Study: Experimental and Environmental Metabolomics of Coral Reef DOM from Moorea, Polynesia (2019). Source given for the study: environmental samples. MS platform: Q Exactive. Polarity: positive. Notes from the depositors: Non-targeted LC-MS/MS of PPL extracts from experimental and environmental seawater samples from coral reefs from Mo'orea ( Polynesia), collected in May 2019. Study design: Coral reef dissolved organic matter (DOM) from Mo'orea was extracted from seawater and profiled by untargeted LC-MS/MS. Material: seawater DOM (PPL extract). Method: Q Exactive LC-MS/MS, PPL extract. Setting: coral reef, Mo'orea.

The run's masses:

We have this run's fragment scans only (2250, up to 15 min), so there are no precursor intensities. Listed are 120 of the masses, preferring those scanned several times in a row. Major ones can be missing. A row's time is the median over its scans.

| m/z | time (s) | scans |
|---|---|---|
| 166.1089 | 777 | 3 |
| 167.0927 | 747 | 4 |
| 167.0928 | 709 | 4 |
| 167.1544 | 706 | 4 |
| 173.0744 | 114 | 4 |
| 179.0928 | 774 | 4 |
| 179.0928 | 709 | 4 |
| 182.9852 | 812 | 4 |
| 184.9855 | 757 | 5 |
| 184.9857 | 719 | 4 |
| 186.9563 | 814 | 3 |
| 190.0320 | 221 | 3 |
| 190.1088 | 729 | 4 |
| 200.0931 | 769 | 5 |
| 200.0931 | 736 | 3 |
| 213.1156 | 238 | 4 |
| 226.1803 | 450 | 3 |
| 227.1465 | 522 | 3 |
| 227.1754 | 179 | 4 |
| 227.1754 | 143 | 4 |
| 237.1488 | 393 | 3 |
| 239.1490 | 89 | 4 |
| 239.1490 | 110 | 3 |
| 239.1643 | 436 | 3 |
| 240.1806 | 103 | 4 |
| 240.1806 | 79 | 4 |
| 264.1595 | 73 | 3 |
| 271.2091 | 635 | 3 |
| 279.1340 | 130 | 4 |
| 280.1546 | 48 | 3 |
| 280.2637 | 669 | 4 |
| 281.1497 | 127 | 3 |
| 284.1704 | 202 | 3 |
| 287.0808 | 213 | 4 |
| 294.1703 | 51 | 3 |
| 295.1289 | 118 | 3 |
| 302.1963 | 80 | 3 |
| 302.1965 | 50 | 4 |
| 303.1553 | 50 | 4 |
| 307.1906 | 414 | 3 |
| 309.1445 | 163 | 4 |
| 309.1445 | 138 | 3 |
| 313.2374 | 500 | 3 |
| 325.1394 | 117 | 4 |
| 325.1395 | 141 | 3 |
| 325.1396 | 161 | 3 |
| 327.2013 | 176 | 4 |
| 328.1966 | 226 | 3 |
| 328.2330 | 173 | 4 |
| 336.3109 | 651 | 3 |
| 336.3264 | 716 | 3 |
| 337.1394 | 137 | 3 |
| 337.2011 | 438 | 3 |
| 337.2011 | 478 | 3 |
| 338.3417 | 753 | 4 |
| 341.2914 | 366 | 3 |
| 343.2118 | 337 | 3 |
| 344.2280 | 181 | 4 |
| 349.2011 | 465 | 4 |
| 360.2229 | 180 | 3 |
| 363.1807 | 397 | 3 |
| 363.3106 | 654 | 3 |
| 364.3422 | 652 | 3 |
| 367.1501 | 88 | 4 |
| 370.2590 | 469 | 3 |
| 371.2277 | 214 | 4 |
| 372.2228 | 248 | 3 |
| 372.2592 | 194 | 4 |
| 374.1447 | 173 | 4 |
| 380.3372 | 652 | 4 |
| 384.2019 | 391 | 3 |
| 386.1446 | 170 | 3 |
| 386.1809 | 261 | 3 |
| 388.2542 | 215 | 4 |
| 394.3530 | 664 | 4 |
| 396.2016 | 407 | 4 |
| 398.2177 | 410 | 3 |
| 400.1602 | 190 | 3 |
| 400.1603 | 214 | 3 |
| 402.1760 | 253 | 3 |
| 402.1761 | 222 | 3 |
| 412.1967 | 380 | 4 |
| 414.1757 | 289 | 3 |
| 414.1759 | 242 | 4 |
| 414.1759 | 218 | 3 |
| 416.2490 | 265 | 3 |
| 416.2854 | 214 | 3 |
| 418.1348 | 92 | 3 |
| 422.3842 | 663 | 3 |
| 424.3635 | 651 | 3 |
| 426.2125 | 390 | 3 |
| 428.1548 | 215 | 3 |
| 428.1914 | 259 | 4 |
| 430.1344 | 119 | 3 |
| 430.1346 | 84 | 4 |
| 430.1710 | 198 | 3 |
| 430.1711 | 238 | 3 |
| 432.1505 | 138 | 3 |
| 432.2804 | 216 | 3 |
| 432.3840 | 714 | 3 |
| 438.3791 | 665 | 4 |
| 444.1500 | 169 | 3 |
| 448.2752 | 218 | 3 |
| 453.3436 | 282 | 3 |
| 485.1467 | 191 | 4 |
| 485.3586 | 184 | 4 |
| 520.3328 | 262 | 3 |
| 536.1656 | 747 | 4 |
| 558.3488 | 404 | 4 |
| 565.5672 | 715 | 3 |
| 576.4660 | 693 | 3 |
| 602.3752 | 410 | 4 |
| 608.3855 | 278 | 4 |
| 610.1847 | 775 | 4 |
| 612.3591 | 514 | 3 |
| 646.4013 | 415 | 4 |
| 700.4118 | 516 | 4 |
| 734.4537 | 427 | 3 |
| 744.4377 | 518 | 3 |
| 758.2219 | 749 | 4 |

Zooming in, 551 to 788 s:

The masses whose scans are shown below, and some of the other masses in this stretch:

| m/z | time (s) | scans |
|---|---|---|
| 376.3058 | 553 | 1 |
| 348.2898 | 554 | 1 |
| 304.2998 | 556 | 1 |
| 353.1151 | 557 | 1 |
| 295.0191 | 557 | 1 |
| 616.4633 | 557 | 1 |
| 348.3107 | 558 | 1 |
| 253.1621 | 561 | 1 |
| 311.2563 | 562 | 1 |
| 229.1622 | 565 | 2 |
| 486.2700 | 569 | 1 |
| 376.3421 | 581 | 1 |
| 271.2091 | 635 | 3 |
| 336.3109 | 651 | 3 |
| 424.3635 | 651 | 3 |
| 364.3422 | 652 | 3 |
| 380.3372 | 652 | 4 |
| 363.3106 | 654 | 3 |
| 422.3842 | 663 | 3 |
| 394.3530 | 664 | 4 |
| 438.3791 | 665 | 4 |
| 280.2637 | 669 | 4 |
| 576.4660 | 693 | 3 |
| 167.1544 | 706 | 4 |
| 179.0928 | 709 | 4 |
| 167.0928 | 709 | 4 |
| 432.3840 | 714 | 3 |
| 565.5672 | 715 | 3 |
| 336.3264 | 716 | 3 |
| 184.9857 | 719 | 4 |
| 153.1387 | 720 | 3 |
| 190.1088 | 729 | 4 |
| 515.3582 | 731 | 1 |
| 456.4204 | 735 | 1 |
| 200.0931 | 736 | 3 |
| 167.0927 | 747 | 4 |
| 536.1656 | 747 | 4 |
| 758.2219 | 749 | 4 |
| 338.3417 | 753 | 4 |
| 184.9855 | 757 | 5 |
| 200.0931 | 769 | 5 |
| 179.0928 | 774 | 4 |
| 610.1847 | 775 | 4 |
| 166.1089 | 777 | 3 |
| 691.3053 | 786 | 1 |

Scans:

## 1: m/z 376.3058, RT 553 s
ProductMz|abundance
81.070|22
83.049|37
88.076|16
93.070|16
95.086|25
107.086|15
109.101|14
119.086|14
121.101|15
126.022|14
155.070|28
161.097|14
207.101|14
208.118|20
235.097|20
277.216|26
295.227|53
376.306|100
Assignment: Tentative composition C20H42NO5+. A better scan would help confirm this. (p = 0.79).
Assigned peaks: m/z 81.070 C6H9+; m/z 83.049 C5H7O+; m/z 93.070 C7H9+; m/z 95.086 C7H11+; m/z 107.086 C8H11+; m/z 109.101 C8H13+; m/z 119.086 C9H11+; m/z 121.101 C9H13+; m/z 155.070 C8H11O3+; m/z 161.097 C11H13O+; m/z 208.118 C8H18NO5+ loss of C12H24; m/z 277.216 C18H29O2+; m/z 295.227 C18H31O3+; m/z 376.306 precursor

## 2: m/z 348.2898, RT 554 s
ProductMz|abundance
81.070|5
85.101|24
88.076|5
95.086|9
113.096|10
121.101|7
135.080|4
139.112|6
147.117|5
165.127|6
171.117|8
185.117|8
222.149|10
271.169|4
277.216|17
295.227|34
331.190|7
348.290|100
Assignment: Composition C22H38NO2+; not identified further. A better scan would help confirm this. (p = 0.98).
Assigned peaks: m/z 81.070 C6H9+; m/z 85.101 C6H13+; m/z 88.076 C4H10NO+; m/z 95.086 C7H11+; m/z 113.096 C7H13O+; m/z 121.101 C9H13+; m/z 135.080 C9H11O+; m/z 139.112 C9H15O+; m/z 147.117 C11H15+; m/z 165.127 C11H17O+ loss of C11H21NO; m/z 171.117 C13H15+; m/z 222.149 C13H20NO2+ loss of C9H18; m/z 277.216 C18H29O2+ loss of C4H9N; m/z 348.290 precursor

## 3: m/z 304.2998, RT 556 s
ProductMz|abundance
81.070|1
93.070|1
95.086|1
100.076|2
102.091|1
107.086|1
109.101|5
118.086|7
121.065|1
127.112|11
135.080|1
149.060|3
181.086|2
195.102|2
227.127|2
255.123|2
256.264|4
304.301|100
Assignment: Tentative composition C21H38N+. A better scan would help confirm this.

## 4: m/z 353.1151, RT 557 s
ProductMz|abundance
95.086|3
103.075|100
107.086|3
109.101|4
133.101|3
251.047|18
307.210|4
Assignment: Tentative composition C17H22O6P+. A better scan would help confirm this. (p = 0.72).
Possible structures for C17H21O6P [M+H]+ (probability): COCCOCCOP(=O)(Oc1ccccc1)Oc1ccccc1 (in silico): 0.12; something else: 0.88
Assigned peaks: m/z 103.075 C5H11O2+; m/z 251.047 C12H12O4P+ loss of C5H10O2

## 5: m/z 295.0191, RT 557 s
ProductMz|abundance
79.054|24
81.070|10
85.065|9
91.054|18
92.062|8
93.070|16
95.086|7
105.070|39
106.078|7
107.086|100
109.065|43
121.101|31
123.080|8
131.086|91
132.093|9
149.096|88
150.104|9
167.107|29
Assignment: Small ions: 93.070 C7H9+, 91.054 C7H7+, 85.065 C5H9O+, 81.070 C6H9+, 79.054 C6H7+. Commonly read as 91.054 (benzyl or tropylium), though other structures fit. No confident formula. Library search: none.

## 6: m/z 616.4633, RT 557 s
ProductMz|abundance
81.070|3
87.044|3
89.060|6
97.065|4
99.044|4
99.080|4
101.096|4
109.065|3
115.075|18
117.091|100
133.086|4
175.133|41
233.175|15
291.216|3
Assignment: Tentatively PPG (10), CC(O)COC(C)COC(C)COC(C)COC(C)COC(C)COC(C)COC(C)COC(C)COC(C)CO (C30H62O11, [M+NH4]+). (p = 0.67).
Possible structures for C30H62O11 [M+NH4]+ (probability): PPG (10), CC(O)COC(C)COC(C)COC(C)COC(C)COC(C)COC(C)COC(C)COC(C)COC(C)CO: 0.67; CC(O)COC(C)COC(C)COC(C)COC(C)COCC(C)OCC(C)OCC(C)OCC(C)OCC(C)O: 0.07; something else: 0.26
Assigned peaks: m/z 89.060 C4H9O2+; m/z 97.065 C6H9O+; m/z 99.080 C6H11O+; m/z 101.096 C6H13O+; m/z 115.075 C6H11O2+; m/z 117.091 C6H13O2+; m/z 175.133 C9H19O3+; m/z 233.175 C12H25O4+

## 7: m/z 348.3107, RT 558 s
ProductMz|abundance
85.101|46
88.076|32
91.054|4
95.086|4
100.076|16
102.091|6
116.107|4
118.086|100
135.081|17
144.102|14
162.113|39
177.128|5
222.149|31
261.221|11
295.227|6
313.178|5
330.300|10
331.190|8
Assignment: Likely formula C19H41NO4 ([M+H]+, ion C19H42NO4+). (p = 0.86).
Possible structures for C19H41NO4 [M+H]+ (probability): 1-[bis(2-hydroxyethyl)amino]-3-dodecoxypropan-2-ol, CCCCCCCCCCCCOCC(O)CN(CCO)CCO: 0.27; something else: 0.73
Assigned peaks: m/z 85.101 C6H13+; m/z 88.076 C4H10NO+; m/z 91.054 C7H7+; m/z 100.076 C5H10NO+; m/z 102.091 C5H12NO+; m/z 118.086 C5H12NO2+; m/z 135.081 C9H11O+; m/z 144.102 C7H14NO2+; m/z 162.113 C7H16NO3+ loss of C12H26O; m/z 177.128 C12H17O+; m/z 330.300 C19H40NO3+ loss of H2O

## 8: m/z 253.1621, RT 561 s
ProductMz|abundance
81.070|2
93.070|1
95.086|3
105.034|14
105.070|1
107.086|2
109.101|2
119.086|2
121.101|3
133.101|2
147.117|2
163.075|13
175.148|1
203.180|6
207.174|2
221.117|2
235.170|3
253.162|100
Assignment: Tentative composition C15H23O3+. The selected precursor is its M+2 isotope peak. (p = 0.57)

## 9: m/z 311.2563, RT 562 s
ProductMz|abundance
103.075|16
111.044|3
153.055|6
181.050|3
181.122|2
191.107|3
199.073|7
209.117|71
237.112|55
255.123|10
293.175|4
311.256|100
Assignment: Small ions: 103.075 C5H11O2+. No confident formula. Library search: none.

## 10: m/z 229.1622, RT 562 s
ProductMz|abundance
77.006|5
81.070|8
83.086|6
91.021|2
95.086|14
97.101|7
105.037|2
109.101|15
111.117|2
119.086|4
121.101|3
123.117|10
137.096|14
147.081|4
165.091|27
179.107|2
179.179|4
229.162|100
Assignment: Likely formula C13H24OS ([M+H]+, ion C13H25OS+). A better scan would help confirm this. (p = 0.86).
Assigned peaks: m/z 77.006 C2H5OS+ loss of C11H20; m/z 81.070 C6H9+ loss of C7H16OS; m/z 83.086 C6H11+ loss of C7H14OS; m/z 91.021 C3H7OS+ loss of C10H18; m/z 95.086 C7H11+ loss of C6H14OS; m/z 97.101 C7H13+ loss of C6H12OS; m/z 105.037 C4H9OS+ loss of C9H16; m/z 109.101 C8H13+ loss of C5H12OS; m/z 111.117 C8H15+ loss of C5H10OS; m/z 119.086 C9H11+; m/z 121.101 C9H13+; m/z 123.117 C9H15+ loss of C4H10OS; m/z 137.096 C9H13O+; m/z 179.179 C13H23+ loss of H2OS; m/z 229.162 precursor

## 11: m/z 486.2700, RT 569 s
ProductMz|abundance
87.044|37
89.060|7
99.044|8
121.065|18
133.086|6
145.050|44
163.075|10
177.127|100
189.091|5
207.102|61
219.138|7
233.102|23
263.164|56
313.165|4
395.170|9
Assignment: Likely formula C24H36O9 ([M+NH4]+, ion C24H40NO9+). (p = 0.95).
Possible structures for C24H36O9 [M+NH4]+ (probability): Cc1cc(CCC(=O)OCCOCCOCCOC(=O)CCC(=O)O)cc(C(C)(C)C)c1O (in silico): 0.17; something else: 0.83
Assigned peaks: m/z 87.044 C4H7O2+; m/z 89.060 C4H9O2+; m/z 99.044 C5H7O2+; m/z 121.065 C8H9O+; m/z 133.086 C6H13O3+; m/z 145.050 C6H9O4+; m/z 163.075 C10H11O2+; m/z 177.127 C12H17O+; m/z 189.091 C12H13O2+; m/z 207.102 C12H15O3+; m/z 219.138 C14H19O2+; m/z 233.102 C10H17O6+; m/z 263.164 C16H23O3+

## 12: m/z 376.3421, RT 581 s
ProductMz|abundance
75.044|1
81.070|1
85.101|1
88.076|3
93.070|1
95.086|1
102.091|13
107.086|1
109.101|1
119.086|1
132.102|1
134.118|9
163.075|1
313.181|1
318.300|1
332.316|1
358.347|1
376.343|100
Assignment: Likely formula C21H46NO4 ([M]+, ion C21H46NO4+). (p = 0.96).
Possible structures for C21H46NO4 [M]+ (probability): CCCCCCCCCCCCOCC(O)C[N+](C)(CCO)CCCO (in silico): 0.07; CCCCCCCCCCCCOCC(O)C[N+](CC)(CCO)CCO: 0.05; something else: 0.88
Assigned peaks: m/z 75.044 C3H7O2+; m/z 81.070 C6H9+; m/z 85.101 C6H13+; m/z 88.076 C4H10NO+; m/z 93.070 C7H9+; m/z 95.086 C7H11+; m/z 102.091 C5H12NO+; m/z 107.086 C8H11+; m/z 109.101 C8H13+; m/z 119.086 C9H11+; m/z 132.102 C6H14NO2+; m/z 134.118 C6H16NO2+; m/z 318.300 C18H40NO3+ loss of C3H6O; m/z 332.316 C19H42NO3+ loss of C2H4O; m/z 376.343 precursor

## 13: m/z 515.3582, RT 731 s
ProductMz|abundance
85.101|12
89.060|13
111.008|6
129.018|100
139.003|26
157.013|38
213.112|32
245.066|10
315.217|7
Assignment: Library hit: Butyryl trihexyl citrate; C28H50O8; [M+H]+; CCCCCCOC(=O)CC(CC(=O)OCCCCCC)(OC(=O)CCC)C(=O)OCCCCCC.
Assigned peaks: m/z 85.101 C6H13+; m/z 111.008 C5H3O3+; m/z 129.018 C5H5O4+; m/z 157.013 C6H5O5+; m/z 213.112 C11H17O4+; m/z 245.066 C10H13O7+; m/z 315.217 C17H31O5+

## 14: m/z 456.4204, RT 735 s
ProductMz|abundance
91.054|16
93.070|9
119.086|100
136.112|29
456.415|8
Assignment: Composition C31H54NO+; not identified further. (p = 0.99).
Assigned peaks: m/z 91.054 C7H7+; m/z 93.070 C7H9+; m/z 119.086 C9H11+; m/z 136.112 C9H14N+; m/z 456.415 precursor

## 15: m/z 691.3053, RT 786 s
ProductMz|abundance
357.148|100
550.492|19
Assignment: Level 4: C23H49F2N4O17+.
Assigned peaks: m/z 357.148 C13H23F2N2O7+

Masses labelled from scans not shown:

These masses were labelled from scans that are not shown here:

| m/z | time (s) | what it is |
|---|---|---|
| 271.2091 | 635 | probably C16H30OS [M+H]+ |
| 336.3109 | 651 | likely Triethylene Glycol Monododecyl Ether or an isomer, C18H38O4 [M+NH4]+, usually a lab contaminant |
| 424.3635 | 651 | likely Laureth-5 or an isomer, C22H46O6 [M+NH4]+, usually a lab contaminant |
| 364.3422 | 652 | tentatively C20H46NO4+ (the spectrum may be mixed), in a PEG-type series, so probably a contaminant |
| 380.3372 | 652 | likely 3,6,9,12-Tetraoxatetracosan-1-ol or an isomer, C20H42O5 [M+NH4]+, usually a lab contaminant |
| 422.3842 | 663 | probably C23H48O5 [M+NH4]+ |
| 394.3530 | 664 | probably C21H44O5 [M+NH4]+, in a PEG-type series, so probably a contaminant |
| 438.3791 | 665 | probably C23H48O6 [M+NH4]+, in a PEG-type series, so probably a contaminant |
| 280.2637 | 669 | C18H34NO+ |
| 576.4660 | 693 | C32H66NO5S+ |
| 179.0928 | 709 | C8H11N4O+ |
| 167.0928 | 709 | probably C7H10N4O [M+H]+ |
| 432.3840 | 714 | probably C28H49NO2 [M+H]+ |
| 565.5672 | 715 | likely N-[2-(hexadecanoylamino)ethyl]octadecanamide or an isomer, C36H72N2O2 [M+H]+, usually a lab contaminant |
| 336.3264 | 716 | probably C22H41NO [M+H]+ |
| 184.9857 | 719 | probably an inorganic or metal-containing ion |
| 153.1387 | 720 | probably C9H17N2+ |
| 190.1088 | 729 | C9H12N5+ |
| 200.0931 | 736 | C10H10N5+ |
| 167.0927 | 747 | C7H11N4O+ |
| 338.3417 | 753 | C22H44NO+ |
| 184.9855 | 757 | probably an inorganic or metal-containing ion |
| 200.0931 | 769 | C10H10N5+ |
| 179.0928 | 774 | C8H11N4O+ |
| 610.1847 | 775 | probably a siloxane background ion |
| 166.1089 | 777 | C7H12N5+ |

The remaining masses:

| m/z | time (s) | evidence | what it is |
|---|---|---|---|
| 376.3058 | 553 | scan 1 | tentatively C20H42NO5+ |
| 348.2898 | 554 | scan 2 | probably C22H38NO2+ |
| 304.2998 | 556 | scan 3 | tentatively C21H38N+ |
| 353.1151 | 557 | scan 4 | tentatively C17H22O6P+ |
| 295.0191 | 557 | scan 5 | unassigned |
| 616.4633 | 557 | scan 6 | tentatively PPG (10), C30H62O11 [M+NH4]+, usually a lab contaminant |
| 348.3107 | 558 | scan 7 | probably C19H41NO4 [M+H]+ |
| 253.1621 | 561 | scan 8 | perhaps an isotope peak of C15H23O3+ |
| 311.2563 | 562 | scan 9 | unassigned |
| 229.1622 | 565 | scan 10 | probably C13H24OS [M+H]+ |
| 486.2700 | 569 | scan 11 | probably C24H36O9 [M+NH4]+ |
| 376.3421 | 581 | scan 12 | probably C21H46NO4 [M]+ |
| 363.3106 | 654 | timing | probably [M+H]+ of the molecule that gives 380.3372 (likely 3,6,9,12-Tetraoxatetracosan-1-ol or an isomer), usually a lab contaminant |
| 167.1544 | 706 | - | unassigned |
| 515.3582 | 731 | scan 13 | putatively Butyryl trihexyl citrate, C28H50O8 [M+H]+, usually a lab contaminant |
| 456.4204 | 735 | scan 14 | C31H54NO+ |
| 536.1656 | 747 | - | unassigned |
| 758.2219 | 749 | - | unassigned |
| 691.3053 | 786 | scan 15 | C23H49F2N4O17+ |

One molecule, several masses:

- At 652 s, 2 masses probably come from one molecule, likely 3,6,9,12-Tetraoxatetracosan-1-ol or an isomer (C20H42O5), usually a lab contaminant: 380.3372 [M+NH4]+ and 363.3106 [M+H]+.